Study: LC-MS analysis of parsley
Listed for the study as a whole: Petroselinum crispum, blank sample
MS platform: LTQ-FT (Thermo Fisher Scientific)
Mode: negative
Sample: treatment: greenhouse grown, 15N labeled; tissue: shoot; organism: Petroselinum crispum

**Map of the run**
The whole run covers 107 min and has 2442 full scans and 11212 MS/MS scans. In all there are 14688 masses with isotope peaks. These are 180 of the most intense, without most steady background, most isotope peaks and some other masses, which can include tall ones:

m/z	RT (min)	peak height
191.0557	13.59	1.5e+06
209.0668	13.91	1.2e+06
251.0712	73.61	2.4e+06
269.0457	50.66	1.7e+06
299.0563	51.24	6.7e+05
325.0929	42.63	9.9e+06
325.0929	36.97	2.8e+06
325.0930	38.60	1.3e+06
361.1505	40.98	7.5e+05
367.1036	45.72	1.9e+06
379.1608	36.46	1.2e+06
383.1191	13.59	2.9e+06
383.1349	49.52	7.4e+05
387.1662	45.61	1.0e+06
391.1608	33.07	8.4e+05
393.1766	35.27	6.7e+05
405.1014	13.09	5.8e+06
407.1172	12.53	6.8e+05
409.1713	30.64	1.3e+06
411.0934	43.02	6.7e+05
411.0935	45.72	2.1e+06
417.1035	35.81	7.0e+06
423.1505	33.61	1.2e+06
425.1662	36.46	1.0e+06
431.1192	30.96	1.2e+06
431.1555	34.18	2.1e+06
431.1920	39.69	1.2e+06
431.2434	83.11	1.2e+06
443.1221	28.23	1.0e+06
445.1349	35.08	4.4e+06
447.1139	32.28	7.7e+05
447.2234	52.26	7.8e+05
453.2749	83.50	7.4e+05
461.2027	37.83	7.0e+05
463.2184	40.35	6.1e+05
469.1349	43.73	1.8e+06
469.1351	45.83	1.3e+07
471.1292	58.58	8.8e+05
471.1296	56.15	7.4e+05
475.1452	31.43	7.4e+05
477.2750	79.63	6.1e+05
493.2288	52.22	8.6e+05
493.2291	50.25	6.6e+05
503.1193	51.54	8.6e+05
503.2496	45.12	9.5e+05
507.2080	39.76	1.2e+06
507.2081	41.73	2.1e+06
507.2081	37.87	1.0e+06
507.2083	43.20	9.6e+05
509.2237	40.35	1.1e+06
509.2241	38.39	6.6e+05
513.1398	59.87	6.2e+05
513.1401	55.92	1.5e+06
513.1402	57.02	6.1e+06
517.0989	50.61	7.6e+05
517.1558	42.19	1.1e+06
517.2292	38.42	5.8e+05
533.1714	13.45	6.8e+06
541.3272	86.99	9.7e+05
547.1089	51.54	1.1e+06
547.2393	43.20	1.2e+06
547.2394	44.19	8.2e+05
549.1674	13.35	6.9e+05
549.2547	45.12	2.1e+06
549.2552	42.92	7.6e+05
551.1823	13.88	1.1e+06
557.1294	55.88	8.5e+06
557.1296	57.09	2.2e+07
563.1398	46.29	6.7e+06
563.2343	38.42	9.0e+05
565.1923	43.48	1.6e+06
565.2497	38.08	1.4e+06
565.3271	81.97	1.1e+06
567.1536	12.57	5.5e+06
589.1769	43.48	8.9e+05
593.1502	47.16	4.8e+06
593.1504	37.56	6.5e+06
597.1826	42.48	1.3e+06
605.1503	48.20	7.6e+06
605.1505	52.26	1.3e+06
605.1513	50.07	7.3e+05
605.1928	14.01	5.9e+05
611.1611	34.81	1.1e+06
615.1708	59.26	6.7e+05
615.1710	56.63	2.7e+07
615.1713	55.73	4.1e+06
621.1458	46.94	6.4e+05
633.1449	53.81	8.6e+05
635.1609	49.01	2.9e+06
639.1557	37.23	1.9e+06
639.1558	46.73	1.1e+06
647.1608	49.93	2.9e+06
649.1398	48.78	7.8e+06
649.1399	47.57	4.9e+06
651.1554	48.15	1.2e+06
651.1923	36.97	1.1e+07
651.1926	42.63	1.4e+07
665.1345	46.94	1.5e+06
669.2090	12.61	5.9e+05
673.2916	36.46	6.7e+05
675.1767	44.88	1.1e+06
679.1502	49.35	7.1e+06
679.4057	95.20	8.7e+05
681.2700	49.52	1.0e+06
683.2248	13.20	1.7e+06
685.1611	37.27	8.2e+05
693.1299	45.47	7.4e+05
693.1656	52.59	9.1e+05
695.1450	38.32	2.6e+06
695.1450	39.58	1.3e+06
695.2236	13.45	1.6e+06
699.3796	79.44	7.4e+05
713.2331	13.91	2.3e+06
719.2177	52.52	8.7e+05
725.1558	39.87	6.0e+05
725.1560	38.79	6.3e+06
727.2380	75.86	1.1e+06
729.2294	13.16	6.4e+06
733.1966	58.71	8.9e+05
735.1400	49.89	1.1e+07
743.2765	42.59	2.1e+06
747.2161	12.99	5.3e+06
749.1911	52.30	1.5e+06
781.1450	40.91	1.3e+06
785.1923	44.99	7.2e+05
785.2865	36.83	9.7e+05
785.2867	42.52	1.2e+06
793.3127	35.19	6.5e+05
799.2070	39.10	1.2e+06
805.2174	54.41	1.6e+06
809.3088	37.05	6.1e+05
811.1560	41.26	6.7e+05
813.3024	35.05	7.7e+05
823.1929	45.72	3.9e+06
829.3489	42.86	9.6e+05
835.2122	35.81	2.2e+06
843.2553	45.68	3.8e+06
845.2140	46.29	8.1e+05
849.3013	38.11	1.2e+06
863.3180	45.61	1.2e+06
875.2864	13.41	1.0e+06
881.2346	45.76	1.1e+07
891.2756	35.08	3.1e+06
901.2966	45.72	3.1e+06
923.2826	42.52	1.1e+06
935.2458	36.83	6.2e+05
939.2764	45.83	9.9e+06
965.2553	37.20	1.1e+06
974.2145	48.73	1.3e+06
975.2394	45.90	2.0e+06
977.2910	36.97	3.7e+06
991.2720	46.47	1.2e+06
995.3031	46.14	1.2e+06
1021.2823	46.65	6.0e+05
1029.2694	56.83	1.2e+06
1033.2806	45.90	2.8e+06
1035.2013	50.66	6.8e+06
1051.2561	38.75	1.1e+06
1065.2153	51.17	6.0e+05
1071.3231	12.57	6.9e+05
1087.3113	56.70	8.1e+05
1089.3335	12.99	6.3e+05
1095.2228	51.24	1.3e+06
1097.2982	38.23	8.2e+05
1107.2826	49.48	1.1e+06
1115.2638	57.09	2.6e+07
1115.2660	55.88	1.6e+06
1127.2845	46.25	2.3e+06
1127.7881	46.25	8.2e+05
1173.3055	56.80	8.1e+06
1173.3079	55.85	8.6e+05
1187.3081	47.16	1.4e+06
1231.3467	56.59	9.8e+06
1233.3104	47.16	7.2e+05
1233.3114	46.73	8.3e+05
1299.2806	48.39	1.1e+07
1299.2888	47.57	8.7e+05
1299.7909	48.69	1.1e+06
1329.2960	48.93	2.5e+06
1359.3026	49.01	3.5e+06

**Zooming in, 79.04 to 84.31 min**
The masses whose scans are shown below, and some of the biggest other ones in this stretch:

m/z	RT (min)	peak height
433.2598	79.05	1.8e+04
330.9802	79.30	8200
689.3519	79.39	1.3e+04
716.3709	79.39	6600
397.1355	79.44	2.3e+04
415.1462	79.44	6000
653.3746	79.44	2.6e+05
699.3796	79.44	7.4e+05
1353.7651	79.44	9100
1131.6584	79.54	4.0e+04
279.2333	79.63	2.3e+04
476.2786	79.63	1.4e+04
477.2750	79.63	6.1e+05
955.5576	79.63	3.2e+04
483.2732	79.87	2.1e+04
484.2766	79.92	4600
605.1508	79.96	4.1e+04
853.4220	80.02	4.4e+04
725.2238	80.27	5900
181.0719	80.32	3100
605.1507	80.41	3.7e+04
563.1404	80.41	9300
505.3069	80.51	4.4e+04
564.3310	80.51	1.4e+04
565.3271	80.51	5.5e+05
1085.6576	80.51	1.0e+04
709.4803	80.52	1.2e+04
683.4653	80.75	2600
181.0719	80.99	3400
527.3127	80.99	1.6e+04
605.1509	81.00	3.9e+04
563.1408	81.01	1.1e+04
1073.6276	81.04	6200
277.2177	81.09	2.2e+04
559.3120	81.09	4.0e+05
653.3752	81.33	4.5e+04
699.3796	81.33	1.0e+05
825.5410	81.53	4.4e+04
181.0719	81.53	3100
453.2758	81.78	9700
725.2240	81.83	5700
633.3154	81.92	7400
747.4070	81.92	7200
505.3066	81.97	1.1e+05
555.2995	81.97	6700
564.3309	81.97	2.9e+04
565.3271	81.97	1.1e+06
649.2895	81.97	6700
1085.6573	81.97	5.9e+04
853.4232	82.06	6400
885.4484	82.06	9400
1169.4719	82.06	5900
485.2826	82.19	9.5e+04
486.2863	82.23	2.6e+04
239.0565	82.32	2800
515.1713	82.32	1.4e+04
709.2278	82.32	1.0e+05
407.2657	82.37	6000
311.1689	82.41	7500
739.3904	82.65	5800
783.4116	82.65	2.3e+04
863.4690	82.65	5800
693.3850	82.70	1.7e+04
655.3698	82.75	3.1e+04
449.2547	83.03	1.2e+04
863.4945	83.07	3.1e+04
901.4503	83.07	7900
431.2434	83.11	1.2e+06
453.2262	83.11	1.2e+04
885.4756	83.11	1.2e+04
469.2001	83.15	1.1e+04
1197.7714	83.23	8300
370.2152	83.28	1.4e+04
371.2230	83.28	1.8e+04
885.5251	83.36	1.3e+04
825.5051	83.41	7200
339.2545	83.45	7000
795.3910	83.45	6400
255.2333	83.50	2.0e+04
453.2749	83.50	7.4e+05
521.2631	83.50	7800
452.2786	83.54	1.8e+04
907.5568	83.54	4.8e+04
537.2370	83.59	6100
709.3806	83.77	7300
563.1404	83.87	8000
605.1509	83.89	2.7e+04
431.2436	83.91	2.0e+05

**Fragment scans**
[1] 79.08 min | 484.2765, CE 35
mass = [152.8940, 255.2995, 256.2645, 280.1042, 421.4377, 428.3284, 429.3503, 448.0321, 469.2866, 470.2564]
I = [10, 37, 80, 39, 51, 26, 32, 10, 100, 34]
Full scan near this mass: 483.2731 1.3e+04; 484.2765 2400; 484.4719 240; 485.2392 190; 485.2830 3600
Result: Best ion formula, uncertain: C22H44O9P-. What was isolated is the M+1 isotope of that ion.

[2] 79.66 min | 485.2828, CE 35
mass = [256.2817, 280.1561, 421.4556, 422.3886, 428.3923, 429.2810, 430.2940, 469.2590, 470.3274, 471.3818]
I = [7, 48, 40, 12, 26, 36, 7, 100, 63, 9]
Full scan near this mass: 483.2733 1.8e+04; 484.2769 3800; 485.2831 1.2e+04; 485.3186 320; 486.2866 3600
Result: Best ion formula, uncertain: C29H42O4P-. Some main peaks are unassigned, so the spectrum may be mixed.

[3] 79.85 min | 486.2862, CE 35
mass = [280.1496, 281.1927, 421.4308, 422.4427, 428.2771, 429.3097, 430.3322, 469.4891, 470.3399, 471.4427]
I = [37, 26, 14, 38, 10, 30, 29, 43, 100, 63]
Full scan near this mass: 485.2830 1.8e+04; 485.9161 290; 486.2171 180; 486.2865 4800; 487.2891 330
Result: Best ion formula, uncertain: C29H42O4P-. What was isolated is the M+1 isotope of that ion.

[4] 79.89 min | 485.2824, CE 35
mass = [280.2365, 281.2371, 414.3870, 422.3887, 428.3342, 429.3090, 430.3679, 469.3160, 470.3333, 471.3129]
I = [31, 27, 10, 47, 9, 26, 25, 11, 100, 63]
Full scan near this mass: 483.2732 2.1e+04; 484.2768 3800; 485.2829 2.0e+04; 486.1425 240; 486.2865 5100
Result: Best ion formula, uncertain: C29H42O4P-. A better scan would help confirm this. Some main peaks are unassigned, so the spectrum may be mixed.

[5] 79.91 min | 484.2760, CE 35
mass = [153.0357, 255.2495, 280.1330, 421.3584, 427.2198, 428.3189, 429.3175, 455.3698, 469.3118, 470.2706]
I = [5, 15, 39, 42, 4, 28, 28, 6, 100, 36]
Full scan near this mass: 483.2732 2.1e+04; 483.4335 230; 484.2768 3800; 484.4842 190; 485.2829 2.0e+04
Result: Best ion formula, uncertain: C22H44O9P-. What was isolated is the M+1 isotope of that ion.

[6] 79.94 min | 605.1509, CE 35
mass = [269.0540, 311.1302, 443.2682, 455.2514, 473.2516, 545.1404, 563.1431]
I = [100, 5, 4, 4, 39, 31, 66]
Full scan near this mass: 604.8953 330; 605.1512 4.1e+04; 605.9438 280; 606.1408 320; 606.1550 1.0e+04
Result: Ion formula C28H29O15-; adduct and structure open. A better scan would help confirm this.

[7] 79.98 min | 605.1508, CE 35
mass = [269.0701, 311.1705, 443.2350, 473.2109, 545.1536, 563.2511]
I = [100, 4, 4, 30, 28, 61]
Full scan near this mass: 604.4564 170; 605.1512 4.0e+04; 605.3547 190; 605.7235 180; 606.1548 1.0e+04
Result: Ion formula C28H29O15-; adduct and structure open. Some main peaks are unassigned, so the spectrum may be mixed.

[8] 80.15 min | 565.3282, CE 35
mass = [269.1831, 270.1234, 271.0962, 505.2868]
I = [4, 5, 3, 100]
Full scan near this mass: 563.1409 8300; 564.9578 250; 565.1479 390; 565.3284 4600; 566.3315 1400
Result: Tentative formulas, best first: C25H51N4O6P2-, score 0.31.

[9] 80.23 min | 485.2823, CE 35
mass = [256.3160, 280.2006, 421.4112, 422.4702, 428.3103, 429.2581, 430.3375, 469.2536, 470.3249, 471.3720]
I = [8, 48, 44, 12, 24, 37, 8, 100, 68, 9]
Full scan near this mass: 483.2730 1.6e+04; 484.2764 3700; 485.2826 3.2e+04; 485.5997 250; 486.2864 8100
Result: Best ion formula, uncertain: C29H42O4P-. Some main peaks are unassigned, so the spectrum may be mixed.

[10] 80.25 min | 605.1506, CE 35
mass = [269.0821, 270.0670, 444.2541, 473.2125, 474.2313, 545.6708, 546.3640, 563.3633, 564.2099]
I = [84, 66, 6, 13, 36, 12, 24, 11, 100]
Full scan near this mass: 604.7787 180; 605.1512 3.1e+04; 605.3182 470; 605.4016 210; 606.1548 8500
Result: Best ion formula, uncertain: C28H29O15-. A better scan would help confirm this. Some main peaks are unassigned, so the spectrum may be mixed.

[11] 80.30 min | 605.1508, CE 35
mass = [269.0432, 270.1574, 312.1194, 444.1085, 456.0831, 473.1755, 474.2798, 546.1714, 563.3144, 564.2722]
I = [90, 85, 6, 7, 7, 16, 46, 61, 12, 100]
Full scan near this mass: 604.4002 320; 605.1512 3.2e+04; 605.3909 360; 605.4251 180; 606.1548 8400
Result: Best ion formula, uncertain: C28H29O15-. A better scan would help confirm this. Some main peaks are unassigned, so the spectrum may be mixed.

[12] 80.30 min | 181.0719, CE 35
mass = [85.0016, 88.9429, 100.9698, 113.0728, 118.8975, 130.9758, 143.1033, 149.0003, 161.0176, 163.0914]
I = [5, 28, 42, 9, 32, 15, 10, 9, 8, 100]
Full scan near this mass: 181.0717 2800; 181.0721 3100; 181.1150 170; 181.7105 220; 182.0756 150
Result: Best ion formula, uncertain: C6H13O6-. Some main peaks are unassigned, so the spectrum may be mixed. The spectrum may be mixed.

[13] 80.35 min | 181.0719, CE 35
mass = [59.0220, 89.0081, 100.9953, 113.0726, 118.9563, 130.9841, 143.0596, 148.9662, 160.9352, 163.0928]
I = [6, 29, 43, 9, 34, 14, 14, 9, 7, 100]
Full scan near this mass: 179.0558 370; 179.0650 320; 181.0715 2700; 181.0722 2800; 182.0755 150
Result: Best ion formula, uncertain: C6H13O6-. Some main peaks are unassigned, so the spectrum may be mixed. The spectrum may be mixed.

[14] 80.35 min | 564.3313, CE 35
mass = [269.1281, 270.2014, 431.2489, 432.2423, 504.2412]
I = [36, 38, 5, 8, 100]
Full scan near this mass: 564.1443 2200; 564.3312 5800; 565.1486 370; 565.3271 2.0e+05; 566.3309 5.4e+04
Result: Best ion formula, uncertain: C27H51NO9P-. A better scan would help confirm this. Some main peaks are unassigned, so the spectrum may be mixed.

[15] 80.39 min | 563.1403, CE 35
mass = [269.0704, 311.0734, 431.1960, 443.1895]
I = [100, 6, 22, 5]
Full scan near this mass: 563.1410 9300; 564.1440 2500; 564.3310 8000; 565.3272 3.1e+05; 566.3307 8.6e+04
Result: Ion formula C26H27O14-; adduct and structure open. A better scan would help confirm this. Some main peaks are unassigned, so the spectrum may be mixed.

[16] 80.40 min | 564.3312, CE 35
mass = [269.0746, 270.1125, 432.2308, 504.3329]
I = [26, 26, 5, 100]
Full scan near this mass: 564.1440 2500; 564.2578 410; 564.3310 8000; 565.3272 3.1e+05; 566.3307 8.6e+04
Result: Best ion formula, uncertain: C27H51NO9P-. A better scan would help confirm this.

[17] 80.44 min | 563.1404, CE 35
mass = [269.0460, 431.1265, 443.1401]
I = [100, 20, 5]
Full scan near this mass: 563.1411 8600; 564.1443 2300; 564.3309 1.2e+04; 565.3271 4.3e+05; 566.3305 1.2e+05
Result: Likely formula C26H28O14 ([M-H]-, ion C26H27O14-).
Peaks:
  m/z 269.0460 C15H9O5-

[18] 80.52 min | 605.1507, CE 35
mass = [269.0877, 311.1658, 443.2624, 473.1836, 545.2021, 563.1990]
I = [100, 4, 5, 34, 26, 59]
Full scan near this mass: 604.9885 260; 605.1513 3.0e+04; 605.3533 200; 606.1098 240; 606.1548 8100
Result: Best ion formula, uncertain: C28H29O15-. A better scan would help confirm this.
Peaks:
  m/z 269.0877 C9H17O9-
  m/z 311.1658 C20H23O3-
  m/z 473.1836 C25H29O9-

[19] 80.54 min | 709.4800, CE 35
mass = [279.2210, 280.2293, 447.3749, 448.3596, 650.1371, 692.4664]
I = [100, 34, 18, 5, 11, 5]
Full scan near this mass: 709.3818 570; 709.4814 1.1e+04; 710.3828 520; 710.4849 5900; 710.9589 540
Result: Tentative formulas, best first: C42H65N2O7-, score 0.35.

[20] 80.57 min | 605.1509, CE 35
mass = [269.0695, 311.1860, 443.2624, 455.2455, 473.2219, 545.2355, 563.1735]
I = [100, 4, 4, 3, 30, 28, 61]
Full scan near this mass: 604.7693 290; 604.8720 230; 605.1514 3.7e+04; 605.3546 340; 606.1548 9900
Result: Best ion formula, uncertain: C28H29O15-. A better scan would help confirm this. Some main peaks are unassigned, so the spectrum may be mixed.

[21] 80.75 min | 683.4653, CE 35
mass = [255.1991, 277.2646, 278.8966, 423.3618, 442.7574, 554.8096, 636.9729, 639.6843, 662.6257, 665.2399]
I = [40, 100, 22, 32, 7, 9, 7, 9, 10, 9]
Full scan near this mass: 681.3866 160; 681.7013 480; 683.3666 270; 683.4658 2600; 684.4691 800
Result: Best ion formula, uncertain: C38H68O8P-. A better scan would help confirm this.

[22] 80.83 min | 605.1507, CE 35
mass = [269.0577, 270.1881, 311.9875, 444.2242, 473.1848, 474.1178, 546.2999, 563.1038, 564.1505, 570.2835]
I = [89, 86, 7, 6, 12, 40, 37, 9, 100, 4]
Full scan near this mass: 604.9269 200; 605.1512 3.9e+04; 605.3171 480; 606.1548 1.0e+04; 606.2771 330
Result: Best ion formula, uncertain: C28H29O15-. A better scan would help confirm this. Some main peaks are unassigned, so the spectrum may be mixed.

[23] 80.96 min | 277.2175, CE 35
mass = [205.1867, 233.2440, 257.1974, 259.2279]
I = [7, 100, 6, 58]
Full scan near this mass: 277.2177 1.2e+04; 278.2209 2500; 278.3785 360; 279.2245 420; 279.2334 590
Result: Best ion formula, uncertain: C18H29O2-. A better scan would help confirm this. Some main peaks are unassigned, so the spectrum may be mixed.

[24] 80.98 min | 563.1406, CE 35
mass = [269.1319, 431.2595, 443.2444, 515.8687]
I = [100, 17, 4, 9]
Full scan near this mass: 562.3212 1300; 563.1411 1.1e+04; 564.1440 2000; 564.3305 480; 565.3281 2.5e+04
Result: Ion formula C26H27O14-; adduct and structure open. A better scan would help confirm this.

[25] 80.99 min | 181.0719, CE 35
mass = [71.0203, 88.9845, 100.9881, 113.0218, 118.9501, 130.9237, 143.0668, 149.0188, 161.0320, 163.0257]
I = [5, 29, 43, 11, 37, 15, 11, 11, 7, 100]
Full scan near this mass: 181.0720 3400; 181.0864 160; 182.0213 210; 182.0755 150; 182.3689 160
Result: Best ion formula, uncertain: C6H13O6-. Some main peaks are unassigned, so the spectrum may be mixed.

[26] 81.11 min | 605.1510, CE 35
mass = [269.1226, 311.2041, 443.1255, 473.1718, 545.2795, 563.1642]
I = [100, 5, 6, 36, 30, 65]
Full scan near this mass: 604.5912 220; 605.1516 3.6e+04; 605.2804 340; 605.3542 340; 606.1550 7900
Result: Best ion formula, uncertain: C28H29O15-. A better scan would help confirm this. Some main peaks are unassigned, so the spectrum may be mixed.

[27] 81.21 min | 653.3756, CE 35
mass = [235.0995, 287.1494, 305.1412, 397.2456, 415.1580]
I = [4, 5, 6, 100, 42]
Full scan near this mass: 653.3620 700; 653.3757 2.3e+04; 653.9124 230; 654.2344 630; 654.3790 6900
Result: Best ion formula, uncertain: C31H57O14-.
Peaks:
  m/z 287.1494 C14H23O6-
  m/z 397.2456 C18H37O9-

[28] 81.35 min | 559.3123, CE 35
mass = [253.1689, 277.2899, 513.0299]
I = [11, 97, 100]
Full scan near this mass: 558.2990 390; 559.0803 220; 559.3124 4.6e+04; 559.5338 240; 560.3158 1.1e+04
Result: Best ion formula, uncertain: C28H47O11-. A better scan would help confirm this. Some main peaks are unassigned, so the spectrum may be mixed.

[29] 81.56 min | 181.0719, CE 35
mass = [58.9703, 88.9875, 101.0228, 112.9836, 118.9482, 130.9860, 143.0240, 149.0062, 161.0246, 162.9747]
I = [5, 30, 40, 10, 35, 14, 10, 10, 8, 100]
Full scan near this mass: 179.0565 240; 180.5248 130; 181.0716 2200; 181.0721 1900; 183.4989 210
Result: Best ion formula, uncertain: C6H13O6-. Some main peaks are unassigned, so the spectrum may be mixed.

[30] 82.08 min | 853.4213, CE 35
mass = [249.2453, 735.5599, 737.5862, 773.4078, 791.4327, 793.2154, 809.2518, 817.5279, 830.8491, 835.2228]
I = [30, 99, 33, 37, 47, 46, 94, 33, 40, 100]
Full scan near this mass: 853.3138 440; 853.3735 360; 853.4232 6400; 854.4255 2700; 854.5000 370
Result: Best ion formula, uncertain: C43H65O17-. Some main peaks are unassigned, so the spectrum may be mixed.

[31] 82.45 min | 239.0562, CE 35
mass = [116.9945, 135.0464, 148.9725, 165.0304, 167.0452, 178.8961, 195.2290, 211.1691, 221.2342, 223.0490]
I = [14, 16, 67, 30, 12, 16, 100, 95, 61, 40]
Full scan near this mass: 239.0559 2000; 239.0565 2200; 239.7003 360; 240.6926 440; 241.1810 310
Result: Best ion formula, uncertain: C11H11O6-. Some main peaks are unassigned, so the spectrum may be mixed. The spectrum may be mixed.

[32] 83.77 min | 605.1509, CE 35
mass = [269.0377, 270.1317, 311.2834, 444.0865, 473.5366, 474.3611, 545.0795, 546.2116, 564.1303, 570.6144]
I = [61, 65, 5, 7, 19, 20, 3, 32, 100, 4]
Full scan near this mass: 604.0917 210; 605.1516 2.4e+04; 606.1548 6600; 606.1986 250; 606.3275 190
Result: Ion formula C28H29O15-; adduct and structure open. A better scan would help confirm this. Some main peaks are unassigned, so the spectrum may be mixed.

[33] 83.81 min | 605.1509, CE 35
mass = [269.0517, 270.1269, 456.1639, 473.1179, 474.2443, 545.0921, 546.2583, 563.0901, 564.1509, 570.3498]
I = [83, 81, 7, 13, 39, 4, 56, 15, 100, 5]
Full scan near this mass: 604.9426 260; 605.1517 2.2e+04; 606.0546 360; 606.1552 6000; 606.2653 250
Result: Best ion formula, uncertain: C28H29O15-.
Peaks:
  m/z 269.0517 C8H13O10-
  m/z 270.1269 C17H18O3-•
  m/z 564.1509 C26H28O14-•

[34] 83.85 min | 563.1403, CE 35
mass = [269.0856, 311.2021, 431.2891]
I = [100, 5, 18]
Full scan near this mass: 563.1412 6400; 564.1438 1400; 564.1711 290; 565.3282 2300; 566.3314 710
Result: Ion formula C26H27O14-; adduct and structure open. A better scan would help confirm this.

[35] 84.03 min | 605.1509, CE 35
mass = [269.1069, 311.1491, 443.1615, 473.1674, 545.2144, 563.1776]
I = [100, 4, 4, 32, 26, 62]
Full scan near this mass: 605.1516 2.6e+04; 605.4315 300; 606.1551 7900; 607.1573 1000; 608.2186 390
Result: Best ion formula, uncertain: C28H29O15-. A better scan would help confirm this. Some main peaks are unassigned, so the spectrum may be mixed.

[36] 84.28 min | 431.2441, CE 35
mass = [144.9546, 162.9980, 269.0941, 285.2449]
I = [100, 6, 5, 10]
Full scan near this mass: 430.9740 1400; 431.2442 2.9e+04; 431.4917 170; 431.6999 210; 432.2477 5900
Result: Ion formula C25H35O6-; adduct and structure open. A better scan would help confirm this. Some main peaks are unassigned, so the spectrum may be mixed.

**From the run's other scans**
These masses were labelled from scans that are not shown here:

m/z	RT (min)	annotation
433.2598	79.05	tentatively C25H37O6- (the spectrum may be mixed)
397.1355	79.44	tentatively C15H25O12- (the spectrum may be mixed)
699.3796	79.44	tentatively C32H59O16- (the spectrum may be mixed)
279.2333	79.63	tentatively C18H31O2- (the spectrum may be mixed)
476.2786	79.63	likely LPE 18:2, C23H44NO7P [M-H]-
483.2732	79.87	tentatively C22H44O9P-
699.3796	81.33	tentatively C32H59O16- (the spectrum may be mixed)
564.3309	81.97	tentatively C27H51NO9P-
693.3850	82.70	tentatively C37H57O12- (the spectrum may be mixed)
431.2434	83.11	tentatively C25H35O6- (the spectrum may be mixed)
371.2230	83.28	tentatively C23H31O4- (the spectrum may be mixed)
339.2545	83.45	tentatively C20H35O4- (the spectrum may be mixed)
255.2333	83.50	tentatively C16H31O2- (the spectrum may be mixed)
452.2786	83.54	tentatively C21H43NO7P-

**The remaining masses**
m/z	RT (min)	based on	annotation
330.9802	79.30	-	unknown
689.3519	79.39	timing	probably [M+Cl]- of the molecule that gives 699.3796 (tentatively C31H58O14)
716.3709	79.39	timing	probably [M+NO3]- of the molecule that gives 699.3796 (tentatively C31H58O14)
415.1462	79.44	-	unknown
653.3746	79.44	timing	probably [M-H]- of the molecule that gives 699.3796 (tentatively C31H58O14)
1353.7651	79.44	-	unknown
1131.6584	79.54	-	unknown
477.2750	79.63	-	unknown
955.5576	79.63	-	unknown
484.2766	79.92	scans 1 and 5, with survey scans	probably an isotope peak of 483.2732
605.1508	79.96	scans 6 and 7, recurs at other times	probably C28H29O15- (perhaps background, or a peak's tail)
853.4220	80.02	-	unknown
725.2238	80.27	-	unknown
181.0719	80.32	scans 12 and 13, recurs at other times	tentatively C6H13O6- (the spectrum may be mixed) (perhaps background, or a peak's tail)
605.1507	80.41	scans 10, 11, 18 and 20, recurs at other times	tentatively C28H29O15- (the spectrum may be mixed) (perhaps background, or a peak's tail)
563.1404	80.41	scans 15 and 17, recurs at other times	probably C26H28O14 [M-H]- (perhaps background, or a peak's tail)
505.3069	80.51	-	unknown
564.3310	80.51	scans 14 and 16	tentatively C27H51NO9P- (the spectrum may be mixed)
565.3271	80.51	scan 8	unknown
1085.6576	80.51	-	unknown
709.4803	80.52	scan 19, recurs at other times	unknown (perhaps background, or a peak's tail)
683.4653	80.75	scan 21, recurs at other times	tentatively C38H68O8P- (perhaps background, or a peak's tail)
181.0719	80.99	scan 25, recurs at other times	tentatively C6H13O6- (the spectrum may be mixed) (perhaps background, or a peak's tail)
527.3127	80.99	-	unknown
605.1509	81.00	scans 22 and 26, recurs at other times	tentatively C28H29O15- (the spectrum may be mixed) (perhaps background, or a peak's tail)
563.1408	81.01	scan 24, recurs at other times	probably C26H27O14- (perhaps background, or a peak's tail)
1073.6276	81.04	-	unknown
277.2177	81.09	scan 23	tentatively C18H29O2- (the spectrum may be mixed)
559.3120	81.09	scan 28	tentatively C28H47O11- (the spectrum may be mixed)
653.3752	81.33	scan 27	tentatively C31H57O14-
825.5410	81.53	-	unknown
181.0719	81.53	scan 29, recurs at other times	tentatively C6H13O6- (the spectrum may be mixed) (perhaps background, or a peak's tail)
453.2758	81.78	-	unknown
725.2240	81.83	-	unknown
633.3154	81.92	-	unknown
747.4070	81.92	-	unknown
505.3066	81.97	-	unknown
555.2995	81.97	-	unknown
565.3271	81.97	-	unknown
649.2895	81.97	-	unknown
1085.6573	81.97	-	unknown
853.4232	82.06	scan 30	tentatively C43H65O17- (the spectrum may be mixed)
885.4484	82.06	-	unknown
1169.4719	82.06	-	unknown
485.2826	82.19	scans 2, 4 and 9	tentatively C29H42O4P- (the spectrum may be mixed)
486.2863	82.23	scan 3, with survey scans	probably an isotope peak of 485.2826
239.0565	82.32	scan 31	tentatively C11H11O6- (the spectrum may be mixed)
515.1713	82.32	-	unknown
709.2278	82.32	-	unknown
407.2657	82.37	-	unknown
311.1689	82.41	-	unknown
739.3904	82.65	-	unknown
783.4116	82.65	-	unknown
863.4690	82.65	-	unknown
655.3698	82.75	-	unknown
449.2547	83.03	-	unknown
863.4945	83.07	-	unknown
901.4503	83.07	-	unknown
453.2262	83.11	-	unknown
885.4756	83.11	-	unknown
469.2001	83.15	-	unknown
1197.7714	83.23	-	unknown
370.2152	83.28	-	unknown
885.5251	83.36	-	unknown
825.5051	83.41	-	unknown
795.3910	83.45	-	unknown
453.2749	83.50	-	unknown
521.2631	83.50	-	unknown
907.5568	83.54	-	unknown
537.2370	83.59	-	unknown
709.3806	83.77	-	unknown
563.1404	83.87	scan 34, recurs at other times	probably C26H27O14- (perhaps background, or a peak's tail)
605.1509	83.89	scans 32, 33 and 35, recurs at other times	probably C28H29O15- (the spectrum may be mixed) (perhaps background, or a peak's tail)
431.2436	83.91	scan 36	probably C25H35O6- (the spectrum may be mixed)

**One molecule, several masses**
- At 79.44 min, 4 masses probably come from one molecule, C31H58O14: 699.3796 [M+HCOO]-, 653.3746 [M-H]-, 689.3519 [M+Cl]- and 716.3709 [M+NO3]-.